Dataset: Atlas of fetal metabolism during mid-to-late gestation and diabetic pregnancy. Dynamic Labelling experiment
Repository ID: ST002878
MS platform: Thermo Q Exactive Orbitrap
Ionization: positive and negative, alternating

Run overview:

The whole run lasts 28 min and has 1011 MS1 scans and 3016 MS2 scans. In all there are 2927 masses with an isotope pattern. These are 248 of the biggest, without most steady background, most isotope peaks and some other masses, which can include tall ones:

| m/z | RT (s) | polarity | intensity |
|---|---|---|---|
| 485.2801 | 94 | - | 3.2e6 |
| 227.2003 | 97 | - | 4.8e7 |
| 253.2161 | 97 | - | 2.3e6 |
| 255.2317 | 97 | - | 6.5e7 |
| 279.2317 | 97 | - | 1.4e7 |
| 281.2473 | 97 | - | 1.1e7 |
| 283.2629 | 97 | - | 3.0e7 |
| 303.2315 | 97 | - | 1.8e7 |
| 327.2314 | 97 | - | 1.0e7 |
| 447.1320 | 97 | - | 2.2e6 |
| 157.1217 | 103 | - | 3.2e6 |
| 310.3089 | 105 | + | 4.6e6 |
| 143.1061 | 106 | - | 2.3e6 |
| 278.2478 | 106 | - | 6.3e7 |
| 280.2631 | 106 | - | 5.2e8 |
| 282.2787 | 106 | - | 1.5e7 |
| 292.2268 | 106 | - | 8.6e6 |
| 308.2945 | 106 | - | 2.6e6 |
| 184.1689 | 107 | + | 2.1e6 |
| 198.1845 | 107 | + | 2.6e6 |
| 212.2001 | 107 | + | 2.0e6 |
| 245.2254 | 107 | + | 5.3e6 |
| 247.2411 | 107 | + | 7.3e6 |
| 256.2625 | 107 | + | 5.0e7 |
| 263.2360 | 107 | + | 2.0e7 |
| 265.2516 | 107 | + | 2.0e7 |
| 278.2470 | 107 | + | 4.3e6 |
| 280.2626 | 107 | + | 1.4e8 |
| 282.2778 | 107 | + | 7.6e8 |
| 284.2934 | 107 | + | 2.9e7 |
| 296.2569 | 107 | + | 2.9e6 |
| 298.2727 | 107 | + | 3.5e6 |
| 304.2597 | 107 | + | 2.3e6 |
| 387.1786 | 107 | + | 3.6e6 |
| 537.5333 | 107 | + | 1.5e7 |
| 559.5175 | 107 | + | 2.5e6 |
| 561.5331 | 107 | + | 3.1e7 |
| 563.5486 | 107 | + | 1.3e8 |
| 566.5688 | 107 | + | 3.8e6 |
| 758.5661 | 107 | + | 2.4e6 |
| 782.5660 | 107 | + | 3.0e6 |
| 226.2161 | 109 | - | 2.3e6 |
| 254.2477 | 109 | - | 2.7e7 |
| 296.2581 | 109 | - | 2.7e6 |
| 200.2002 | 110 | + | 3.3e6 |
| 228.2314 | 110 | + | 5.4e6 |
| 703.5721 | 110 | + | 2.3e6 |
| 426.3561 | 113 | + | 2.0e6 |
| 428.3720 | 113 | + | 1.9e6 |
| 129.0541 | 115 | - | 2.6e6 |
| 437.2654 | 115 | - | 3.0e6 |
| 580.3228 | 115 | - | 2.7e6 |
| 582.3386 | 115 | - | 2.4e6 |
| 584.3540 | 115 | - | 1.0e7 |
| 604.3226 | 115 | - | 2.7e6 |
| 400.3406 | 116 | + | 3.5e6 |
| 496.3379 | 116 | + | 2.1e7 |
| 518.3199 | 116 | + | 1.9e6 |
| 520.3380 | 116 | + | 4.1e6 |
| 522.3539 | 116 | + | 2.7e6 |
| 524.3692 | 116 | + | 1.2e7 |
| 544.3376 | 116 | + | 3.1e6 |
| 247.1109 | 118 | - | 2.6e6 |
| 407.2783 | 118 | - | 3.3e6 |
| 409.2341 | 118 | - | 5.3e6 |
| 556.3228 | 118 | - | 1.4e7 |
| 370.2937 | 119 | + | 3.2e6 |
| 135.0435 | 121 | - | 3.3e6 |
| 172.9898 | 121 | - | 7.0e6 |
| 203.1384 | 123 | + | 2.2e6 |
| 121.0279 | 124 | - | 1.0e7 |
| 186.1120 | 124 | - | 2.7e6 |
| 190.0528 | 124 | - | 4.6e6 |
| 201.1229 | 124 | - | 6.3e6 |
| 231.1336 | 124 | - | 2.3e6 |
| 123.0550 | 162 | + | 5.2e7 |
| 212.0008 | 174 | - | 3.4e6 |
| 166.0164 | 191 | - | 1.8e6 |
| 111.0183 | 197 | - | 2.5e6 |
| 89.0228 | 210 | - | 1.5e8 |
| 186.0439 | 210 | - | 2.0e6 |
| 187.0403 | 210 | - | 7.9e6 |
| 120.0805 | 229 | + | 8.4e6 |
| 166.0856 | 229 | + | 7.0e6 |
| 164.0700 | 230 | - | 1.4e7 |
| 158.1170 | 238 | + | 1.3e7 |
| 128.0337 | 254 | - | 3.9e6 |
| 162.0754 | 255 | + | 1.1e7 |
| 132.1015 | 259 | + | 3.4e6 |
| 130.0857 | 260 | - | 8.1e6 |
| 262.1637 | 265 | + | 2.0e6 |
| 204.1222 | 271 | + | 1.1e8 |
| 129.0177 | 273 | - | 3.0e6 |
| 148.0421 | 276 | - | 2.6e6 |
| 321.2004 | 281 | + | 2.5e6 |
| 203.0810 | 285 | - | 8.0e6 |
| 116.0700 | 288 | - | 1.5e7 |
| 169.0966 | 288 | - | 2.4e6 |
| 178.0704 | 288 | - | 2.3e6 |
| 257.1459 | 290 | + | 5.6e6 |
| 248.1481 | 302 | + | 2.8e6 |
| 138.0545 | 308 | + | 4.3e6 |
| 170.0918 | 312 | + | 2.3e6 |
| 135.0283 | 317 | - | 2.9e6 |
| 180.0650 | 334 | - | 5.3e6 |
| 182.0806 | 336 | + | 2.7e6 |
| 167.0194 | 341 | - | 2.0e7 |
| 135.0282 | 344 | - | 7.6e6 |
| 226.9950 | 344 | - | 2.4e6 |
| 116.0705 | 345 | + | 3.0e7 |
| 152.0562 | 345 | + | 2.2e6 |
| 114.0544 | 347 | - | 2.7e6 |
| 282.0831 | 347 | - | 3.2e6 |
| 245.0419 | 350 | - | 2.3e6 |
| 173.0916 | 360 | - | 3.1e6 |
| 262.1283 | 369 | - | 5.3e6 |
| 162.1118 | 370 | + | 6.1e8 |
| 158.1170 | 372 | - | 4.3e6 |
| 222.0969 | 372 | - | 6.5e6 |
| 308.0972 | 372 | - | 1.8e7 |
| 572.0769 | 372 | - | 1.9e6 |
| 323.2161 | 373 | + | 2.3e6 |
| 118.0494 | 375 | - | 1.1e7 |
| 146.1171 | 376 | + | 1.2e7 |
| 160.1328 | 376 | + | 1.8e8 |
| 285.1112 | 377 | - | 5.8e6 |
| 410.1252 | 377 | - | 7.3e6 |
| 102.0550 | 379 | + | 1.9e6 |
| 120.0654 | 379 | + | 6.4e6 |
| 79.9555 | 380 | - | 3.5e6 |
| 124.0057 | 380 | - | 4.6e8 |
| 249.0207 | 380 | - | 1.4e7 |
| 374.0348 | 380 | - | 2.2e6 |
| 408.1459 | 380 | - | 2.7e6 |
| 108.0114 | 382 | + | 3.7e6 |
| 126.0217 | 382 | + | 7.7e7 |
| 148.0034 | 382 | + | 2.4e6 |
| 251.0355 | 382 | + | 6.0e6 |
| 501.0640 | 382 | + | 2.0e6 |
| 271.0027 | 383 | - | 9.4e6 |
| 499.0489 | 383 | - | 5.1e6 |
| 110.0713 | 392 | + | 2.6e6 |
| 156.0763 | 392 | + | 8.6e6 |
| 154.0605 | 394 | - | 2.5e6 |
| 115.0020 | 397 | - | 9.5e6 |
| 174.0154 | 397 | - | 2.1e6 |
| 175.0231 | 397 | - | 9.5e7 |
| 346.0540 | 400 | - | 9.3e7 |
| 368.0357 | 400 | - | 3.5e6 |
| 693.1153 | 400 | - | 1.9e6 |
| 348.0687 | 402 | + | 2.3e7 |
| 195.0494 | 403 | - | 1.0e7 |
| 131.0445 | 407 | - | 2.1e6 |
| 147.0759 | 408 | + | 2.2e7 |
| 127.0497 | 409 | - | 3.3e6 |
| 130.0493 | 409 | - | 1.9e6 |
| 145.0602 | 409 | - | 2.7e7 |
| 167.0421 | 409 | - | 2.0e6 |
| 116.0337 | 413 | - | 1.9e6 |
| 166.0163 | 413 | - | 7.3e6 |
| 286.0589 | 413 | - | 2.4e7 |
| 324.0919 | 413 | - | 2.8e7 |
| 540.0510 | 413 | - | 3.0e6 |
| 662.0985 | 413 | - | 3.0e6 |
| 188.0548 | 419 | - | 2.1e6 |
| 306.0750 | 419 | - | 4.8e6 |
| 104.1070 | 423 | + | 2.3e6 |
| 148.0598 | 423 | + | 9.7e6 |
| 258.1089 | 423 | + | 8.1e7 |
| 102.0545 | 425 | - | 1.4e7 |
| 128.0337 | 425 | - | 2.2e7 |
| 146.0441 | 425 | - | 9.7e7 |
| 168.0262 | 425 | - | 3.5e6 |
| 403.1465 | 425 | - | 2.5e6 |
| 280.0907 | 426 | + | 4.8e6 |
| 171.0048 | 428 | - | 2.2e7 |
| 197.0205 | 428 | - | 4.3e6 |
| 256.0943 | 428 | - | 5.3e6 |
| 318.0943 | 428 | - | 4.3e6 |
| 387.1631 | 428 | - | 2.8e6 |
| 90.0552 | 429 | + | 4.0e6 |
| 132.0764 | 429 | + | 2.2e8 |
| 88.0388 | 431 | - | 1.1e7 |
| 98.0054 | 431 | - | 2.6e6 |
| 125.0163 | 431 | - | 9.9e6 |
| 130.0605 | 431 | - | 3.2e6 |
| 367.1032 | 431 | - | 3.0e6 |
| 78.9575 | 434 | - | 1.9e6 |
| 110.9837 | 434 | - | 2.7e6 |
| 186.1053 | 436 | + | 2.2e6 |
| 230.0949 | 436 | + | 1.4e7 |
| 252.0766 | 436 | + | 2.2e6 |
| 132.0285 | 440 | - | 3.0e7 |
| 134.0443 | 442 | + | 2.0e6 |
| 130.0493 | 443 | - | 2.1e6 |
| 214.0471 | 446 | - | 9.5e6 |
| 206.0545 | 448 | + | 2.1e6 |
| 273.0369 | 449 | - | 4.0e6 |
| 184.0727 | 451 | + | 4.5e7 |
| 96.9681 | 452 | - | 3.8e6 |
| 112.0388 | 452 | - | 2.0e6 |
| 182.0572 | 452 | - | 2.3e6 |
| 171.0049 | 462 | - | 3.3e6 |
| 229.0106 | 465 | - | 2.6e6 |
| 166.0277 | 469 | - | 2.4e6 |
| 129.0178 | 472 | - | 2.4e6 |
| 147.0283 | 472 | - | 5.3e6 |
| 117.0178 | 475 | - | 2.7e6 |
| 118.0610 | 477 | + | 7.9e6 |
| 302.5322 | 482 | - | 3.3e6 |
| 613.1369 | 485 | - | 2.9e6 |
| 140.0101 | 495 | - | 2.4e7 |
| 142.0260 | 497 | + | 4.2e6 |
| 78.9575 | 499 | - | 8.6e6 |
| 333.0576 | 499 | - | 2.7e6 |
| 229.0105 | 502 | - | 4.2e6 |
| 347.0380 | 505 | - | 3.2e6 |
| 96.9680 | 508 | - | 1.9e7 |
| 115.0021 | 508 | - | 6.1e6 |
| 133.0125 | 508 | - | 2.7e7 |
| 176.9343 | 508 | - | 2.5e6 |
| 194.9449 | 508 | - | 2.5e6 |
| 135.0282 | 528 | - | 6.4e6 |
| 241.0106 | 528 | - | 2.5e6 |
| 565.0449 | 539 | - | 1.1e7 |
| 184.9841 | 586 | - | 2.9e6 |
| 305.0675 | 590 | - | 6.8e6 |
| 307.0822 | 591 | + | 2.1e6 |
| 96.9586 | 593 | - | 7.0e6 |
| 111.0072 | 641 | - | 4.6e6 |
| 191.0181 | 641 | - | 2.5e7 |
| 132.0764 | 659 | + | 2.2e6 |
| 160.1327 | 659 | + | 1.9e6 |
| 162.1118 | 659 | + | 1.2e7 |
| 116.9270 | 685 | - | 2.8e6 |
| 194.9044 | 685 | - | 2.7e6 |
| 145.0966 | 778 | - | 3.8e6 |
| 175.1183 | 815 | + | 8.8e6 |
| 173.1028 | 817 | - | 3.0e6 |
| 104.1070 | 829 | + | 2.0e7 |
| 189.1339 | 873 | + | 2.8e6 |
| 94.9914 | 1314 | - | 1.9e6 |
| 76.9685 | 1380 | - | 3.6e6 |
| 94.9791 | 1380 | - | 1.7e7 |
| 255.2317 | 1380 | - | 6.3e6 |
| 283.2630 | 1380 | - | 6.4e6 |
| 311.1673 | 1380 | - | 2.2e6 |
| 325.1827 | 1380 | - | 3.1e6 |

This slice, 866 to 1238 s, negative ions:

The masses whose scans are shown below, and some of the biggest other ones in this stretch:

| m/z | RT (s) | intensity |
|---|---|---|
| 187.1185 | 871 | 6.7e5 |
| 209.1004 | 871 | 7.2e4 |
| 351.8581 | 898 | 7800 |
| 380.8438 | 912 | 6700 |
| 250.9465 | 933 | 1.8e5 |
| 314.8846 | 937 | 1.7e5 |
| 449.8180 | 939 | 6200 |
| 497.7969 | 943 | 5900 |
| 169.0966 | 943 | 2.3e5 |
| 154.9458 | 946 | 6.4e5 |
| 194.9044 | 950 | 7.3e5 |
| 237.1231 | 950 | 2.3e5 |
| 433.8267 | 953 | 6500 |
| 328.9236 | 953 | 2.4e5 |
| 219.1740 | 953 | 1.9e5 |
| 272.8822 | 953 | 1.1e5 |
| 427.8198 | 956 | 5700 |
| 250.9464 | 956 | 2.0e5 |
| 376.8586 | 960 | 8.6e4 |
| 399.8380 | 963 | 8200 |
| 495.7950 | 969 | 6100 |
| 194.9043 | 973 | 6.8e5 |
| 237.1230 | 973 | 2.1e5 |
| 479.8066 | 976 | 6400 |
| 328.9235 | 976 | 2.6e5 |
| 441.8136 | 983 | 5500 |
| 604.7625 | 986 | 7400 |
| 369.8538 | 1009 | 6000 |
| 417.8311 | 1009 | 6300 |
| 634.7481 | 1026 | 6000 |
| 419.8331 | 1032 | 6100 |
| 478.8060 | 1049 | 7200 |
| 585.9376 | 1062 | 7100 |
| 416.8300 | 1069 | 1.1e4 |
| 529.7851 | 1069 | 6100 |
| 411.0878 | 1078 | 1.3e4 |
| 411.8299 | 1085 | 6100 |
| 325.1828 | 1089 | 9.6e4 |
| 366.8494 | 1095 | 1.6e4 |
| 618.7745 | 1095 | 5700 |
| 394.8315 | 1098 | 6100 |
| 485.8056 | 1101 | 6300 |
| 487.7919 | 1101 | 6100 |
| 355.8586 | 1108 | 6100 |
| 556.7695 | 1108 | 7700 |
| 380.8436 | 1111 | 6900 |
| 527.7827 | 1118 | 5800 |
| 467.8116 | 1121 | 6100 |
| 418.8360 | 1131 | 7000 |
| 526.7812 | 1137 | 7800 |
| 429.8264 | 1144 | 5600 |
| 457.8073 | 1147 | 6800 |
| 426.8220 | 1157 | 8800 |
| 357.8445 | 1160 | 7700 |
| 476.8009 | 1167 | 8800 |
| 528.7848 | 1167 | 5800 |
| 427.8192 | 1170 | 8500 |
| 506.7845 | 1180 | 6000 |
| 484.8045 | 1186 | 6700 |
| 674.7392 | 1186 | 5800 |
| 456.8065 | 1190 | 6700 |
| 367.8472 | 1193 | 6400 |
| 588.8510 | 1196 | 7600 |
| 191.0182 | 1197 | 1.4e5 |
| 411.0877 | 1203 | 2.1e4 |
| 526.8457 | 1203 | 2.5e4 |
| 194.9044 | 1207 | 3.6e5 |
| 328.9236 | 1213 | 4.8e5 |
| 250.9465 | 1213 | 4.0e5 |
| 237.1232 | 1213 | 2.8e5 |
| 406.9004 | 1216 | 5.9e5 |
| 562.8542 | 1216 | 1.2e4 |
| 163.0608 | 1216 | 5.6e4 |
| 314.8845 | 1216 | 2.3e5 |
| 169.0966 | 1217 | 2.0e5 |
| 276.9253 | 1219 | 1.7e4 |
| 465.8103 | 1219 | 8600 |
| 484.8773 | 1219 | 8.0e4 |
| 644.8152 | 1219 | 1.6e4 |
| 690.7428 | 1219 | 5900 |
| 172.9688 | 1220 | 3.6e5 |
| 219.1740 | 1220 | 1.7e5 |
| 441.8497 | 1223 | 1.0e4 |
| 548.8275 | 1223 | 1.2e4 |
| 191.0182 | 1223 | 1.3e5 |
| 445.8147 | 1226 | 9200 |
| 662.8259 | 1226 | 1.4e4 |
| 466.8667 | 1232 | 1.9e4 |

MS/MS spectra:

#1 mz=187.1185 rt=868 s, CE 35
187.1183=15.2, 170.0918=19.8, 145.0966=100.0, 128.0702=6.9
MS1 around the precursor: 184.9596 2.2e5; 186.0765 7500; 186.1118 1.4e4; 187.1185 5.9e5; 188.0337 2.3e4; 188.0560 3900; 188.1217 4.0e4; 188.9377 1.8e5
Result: C7H15N4O2-; most likely C7H16N4O2 as [M-H]-. No structure assigned. Some main peaks are unassigned, so the spectrum may be mixed.

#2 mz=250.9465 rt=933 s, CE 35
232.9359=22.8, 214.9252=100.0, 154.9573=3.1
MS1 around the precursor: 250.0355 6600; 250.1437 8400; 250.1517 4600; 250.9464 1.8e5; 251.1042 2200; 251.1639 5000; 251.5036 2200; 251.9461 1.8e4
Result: Reads as inorganic or metal-containing ion.

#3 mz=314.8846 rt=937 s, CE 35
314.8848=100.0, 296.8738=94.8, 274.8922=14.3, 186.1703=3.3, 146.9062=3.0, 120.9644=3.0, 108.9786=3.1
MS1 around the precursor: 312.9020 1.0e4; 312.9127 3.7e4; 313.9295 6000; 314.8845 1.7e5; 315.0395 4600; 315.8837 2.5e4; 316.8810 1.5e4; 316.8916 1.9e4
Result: Reads as inorganic or metal-containing ion.

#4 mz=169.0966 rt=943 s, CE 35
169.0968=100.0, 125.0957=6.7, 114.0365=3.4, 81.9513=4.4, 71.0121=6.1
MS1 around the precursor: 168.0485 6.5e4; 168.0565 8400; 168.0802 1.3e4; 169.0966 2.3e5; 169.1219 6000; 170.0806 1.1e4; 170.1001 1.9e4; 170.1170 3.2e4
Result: The ion is C8H13N2O2-. This scan alone may not settle the call.

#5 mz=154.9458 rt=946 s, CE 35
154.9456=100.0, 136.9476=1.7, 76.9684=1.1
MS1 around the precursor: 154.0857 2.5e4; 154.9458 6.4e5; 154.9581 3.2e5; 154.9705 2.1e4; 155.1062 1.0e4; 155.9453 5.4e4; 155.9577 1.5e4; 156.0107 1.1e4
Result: Reads as inorganic or metal-containing ion. This scan alone may not settle the call.

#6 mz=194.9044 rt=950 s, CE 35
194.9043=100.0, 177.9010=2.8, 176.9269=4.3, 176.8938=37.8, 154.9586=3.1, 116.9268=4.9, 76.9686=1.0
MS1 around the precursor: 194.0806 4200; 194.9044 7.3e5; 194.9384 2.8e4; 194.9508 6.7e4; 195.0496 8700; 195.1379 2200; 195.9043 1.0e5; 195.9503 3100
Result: Reads as inorganic or metal-containing ion.

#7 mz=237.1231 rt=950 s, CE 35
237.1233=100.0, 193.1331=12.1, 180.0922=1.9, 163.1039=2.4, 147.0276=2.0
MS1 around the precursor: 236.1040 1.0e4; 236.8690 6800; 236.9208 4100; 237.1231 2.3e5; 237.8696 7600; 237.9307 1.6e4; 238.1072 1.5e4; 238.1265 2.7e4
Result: Tentative composition C12H17N2O3-. This scan alone may not settle the call.

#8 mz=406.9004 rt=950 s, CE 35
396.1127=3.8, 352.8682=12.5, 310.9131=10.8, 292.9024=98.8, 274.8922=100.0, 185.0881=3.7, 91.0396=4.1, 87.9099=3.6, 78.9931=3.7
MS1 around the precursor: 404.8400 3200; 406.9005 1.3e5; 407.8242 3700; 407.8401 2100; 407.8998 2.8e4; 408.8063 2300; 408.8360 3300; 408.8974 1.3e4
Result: Reads as inorganic or metal-containing ion.

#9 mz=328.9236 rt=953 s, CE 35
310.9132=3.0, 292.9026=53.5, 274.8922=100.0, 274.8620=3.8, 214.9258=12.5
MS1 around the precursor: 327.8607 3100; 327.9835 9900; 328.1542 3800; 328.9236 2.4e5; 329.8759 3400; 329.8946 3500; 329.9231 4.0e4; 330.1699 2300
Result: Reads as inorganic or metal-containing ion.

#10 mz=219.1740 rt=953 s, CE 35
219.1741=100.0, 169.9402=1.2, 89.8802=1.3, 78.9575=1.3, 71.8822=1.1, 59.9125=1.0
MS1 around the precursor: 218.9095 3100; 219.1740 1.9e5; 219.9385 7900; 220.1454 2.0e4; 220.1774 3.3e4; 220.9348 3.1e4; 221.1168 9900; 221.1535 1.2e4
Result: Tentative composition C15H23O-.

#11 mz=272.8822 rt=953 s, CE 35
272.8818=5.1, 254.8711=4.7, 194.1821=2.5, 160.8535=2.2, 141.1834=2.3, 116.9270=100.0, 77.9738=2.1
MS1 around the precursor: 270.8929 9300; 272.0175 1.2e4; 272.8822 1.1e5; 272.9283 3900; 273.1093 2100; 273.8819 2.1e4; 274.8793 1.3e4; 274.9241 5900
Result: Reads as inorganic or metal-containing ion.

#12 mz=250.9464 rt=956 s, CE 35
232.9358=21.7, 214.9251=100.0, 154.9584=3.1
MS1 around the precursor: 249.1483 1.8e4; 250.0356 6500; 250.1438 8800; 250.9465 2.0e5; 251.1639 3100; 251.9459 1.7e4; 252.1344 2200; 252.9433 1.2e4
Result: Reads as inorganic or metal-containing ion.

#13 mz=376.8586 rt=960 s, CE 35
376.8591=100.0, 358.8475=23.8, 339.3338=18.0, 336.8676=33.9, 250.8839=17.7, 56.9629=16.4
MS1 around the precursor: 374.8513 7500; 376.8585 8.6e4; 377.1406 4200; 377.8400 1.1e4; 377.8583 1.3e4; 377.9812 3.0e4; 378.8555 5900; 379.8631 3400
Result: Reads as inorganic or metal-containing ion.

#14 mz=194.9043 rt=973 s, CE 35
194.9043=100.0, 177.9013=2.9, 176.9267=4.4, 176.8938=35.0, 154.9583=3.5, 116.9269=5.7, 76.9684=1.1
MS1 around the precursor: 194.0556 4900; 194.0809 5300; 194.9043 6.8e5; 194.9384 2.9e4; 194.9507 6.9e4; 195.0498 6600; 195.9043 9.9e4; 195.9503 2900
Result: Reads as inorganic or metal-containing ion.

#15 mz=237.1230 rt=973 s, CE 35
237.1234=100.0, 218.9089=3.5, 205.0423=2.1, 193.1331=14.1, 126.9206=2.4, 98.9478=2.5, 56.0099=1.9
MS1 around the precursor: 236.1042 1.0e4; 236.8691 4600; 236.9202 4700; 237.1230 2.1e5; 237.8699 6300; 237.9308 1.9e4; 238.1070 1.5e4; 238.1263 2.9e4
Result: The ion is C12H17N2O3-. This scan alone may not settle the call.

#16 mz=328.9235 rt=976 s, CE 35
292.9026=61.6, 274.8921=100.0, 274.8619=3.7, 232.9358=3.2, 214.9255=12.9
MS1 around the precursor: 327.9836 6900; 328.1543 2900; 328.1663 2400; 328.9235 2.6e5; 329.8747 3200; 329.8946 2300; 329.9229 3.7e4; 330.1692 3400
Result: Reads as inorganic or metal-containing ion.

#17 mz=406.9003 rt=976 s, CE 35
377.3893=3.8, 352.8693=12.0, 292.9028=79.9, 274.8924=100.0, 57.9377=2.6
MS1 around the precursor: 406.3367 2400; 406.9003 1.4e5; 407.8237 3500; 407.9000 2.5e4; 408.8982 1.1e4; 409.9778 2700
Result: Reads as inorganic or metal-containing ion.

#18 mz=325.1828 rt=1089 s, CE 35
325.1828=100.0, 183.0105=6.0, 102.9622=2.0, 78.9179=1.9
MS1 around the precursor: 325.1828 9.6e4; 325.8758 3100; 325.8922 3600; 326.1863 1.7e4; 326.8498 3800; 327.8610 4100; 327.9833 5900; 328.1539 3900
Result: Tentative composition C18H29O3S-.

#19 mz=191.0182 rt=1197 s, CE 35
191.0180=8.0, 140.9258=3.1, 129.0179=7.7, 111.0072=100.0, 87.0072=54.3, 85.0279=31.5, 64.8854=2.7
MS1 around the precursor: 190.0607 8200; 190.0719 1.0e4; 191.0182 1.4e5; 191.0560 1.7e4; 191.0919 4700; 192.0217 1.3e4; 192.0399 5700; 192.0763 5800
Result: The ion is C6H7O7-. This scan alone may not settle the call. Some main peaks are unassigned, so the spectrum may be mixed.

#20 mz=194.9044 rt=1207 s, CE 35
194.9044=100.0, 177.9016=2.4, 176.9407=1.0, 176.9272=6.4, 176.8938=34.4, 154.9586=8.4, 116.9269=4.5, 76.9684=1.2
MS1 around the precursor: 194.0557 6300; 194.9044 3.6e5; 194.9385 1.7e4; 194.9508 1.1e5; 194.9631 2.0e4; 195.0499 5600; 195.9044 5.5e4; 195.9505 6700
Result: Reads as inorganic or metal-containing ion.

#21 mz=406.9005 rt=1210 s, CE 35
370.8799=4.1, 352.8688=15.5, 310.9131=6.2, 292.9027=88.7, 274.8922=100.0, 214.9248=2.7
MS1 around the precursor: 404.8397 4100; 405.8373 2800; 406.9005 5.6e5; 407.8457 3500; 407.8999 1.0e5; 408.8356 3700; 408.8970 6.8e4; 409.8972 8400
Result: Reads as inorganic or metal-containing ion.

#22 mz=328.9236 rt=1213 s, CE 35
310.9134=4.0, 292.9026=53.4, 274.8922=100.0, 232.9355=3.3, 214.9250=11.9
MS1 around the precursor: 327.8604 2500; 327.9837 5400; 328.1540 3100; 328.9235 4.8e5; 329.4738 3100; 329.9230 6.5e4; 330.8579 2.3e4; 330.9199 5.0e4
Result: Reads as inorganic or metal-containing ion.

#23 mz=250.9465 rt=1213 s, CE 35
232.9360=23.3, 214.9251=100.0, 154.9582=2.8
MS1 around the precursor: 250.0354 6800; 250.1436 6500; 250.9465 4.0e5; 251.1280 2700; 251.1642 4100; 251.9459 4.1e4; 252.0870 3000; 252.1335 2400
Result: Reads as inorganic or metal-containing ion.

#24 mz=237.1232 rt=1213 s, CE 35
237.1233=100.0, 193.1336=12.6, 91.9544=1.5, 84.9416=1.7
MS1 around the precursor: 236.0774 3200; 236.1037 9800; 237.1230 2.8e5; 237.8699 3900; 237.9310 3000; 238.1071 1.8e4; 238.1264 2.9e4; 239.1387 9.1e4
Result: Tentative composition C12H17N2O3-.
Assigned peaks: 237.1233: precursor; 193.1336: C11H17N2O-

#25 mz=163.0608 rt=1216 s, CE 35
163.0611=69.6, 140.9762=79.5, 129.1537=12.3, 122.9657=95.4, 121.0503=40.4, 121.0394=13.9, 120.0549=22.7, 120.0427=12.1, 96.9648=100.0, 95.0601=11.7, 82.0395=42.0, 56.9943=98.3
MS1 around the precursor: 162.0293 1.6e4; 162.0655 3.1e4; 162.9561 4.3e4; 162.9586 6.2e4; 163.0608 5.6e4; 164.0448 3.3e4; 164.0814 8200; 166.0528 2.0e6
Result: Tentative composition C6H11O5-. This ion alone may not settle the call. The spectrum may be mixed.

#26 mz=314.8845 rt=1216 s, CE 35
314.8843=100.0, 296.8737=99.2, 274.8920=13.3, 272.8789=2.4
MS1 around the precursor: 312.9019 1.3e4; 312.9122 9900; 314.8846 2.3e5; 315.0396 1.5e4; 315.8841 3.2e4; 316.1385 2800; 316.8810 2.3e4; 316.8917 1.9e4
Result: Reads as inorganic or metal-containing ion.

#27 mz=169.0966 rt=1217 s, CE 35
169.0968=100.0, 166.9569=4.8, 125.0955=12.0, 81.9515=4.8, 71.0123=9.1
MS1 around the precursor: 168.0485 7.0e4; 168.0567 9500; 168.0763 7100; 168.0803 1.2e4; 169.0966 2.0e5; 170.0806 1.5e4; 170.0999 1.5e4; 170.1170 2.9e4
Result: Tentative composition C8H13N2O2-. This spectrum alone may not be enough to confirm it.

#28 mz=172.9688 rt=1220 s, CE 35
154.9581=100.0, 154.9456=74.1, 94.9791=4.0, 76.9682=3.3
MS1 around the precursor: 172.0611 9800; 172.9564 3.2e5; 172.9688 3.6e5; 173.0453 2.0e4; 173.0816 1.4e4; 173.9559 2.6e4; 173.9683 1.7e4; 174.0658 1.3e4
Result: Reads as inorganic or metal-containing ion. The spectrum may be mixed.

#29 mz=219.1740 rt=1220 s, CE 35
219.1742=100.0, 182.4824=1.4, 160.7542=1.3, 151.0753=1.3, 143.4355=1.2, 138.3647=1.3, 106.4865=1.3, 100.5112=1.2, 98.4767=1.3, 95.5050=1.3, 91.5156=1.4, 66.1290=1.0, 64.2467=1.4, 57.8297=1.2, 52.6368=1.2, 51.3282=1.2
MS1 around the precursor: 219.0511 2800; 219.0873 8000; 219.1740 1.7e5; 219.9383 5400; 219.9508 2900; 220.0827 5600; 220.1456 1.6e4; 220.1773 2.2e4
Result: Tentative composition C15H23O-. This scan alone may not settle the call.

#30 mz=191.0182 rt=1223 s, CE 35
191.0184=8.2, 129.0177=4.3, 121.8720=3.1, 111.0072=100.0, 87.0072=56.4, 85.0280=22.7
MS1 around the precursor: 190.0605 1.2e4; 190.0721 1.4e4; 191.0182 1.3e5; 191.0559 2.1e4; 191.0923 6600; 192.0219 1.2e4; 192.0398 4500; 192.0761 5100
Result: The ion is C6H7O7-. This scan alone may not settle the call. Some main peaks are unassigned, so the spectrum may be mixed.

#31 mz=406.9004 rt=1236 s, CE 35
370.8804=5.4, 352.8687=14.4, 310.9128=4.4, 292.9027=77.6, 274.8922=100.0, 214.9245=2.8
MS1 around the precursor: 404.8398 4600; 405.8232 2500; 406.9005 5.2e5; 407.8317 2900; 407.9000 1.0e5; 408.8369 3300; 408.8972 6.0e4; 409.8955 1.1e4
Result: Reads as inorganic or metal-containing ion.

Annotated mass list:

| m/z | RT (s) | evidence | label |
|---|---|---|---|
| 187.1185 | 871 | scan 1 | probably C7H16N4O2 [M-H]- (the spectrum may be mixed) |
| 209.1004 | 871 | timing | probably [M+Na-2H]- of the molecule that gives 187.1185 (C7H16N4O2) |
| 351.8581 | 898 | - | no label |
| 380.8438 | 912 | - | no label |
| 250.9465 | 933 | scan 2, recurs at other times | probably an inorganic or metal-containing ion (perhaps background, or a peak's tail) |
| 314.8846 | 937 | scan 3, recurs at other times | probably an inorganic or metal-containing ion (perhaps background, or a peak's tail) |
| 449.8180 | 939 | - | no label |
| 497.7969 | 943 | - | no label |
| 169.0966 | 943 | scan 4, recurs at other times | probably C8H13N2O2- (perhaps background, or a peak's tail) |
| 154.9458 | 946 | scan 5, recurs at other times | probably an inorganic or metal-containing ion (perhaps background, or a peak's tail) |
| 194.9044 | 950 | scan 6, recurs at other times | probably an inorganic or metal-containing ion (perhaps background, or a peak's tail) |
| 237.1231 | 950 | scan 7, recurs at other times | tentatively C12H17N2O3- (perhaps background, or a peak's tail) |
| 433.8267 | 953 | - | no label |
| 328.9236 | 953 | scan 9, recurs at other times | probably an inorganic or metal-containing ion (perhaps background, or a peak's tail) |
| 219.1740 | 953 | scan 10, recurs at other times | tentatively C15H23O- (perhaps background, or a peak's tail) |
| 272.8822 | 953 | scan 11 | probably an inorganic or metal-containing ion |
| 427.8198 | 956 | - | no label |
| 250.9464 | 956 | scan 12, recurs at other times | probably an inorganic or metal-containing ion (perhaps background, or a peak's tail) |
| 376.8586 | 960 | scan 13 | probably an inorganic or metal-containing ion |
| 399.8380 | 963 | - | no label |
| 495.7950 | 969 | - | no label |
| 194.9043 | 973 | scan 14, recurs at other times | probably an inorganic or metal-containing ion (perhaps background, or a peak's tail) |
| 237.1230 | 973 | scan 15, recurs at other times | probably C12H17N2O3- (perhaps background, or a peak's tail) |
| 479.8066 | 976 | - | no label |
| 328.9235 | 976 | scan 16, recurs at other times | probably an inorganic or metal-containing ion (perhaps background, or a peak's tail) |
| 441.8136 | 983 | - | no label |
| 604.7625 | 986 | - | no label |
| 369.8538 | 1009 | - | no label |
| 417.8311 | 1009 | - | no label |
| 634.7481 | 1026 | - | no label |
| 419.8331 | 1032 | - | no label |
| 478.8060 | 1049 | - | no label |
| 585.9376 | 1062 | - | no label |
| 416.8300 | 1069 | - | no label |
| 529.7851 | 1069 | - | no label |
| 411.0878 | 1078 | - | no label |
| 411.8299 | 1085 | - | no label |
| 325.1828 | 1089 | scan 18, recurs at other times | tentatively C18H29O3S- (perhaps background, or a peak's tail) |
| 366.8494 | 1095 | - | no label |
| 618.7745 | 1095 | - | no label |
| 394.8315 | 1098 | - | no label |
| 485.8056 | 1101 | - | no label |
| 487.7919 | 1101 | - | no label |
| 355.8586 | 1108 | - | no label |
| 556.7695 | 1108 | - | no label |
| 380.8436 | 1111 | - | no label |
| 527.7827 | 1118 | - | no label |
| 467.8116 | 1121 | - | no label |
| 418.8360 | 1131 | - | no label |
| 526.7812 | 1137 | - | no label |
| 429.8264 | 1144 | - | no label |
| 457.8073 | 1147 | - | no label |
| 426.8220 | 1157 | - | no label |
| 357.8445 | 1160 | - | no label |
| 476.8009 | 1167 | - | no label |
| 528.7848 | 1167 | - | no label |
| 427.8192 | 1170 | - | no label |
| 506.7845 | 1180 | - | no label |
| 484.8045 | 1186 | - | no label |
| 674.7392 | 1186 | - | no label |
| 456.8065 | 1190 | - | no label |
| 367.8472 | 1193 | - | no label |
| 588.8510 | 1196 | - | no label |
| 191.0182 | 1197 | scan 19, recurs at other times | probably C6H7O7- (the spectrum may be mixed) (perhaps background, or a peak's tail) |
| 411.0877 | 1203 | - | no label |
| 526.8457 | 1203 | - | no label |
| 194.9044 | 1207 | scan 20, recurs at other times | probably an inorganic or metal-containing ion (perhaps background, or a peak's tail) |
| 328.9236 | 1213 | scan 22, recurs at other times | probably an inorganic or metal-containing ion (perhaps background, or a peak's tail) |
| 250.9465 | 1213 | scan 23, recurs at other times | probably an inorganic or metal-containing ion (perhaps background, or a peak's tail) |
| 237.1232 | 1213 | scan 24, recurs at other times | tentatively C12H17N2O3- (perhaps background, or a peak's tail) |
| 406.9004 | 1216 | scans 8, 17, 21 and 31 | probably an inorganic or metal-containing ion |
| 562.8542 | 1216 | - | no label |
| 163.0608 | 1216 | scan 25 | tentatively C6H11O5- (the spectrum may be mixed) |
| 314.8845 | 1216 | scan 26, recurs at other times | probably an inorganic or metal-containing ion (perhaps background, or a peak's tail) |
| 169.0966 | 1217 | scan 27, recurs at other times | tentatively C8H13N2O2- (perhaps background, or a peak's tail) |
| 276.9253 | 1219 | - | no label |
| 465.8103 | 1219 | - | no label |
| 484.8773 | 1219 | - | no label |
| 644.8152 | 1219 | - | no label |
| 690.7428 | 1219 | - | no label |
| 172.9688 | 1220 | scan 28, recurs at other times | probably an inorganic or metal-containing ion (perhaps background, or a peak's tail) |
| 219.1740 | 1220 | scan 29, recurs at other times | tentatively C15H23O- (perhaps background, or a peak's tail) |
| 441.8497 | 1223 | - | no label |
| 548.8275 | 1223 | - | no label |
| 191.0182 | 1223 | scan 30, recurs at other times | probably C6H7O7- (the spectrum may be mixed) (perhaps background, or a peak's tail) |
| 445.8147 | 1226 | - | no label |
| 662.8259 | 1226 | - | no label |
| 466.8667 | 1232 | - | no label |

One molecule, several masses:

- At 871 s, 2 masses probably come from one molecule, C7H16N4O2: 187.1185 [M-H]- and 209.1004 [M+Na-2H]-.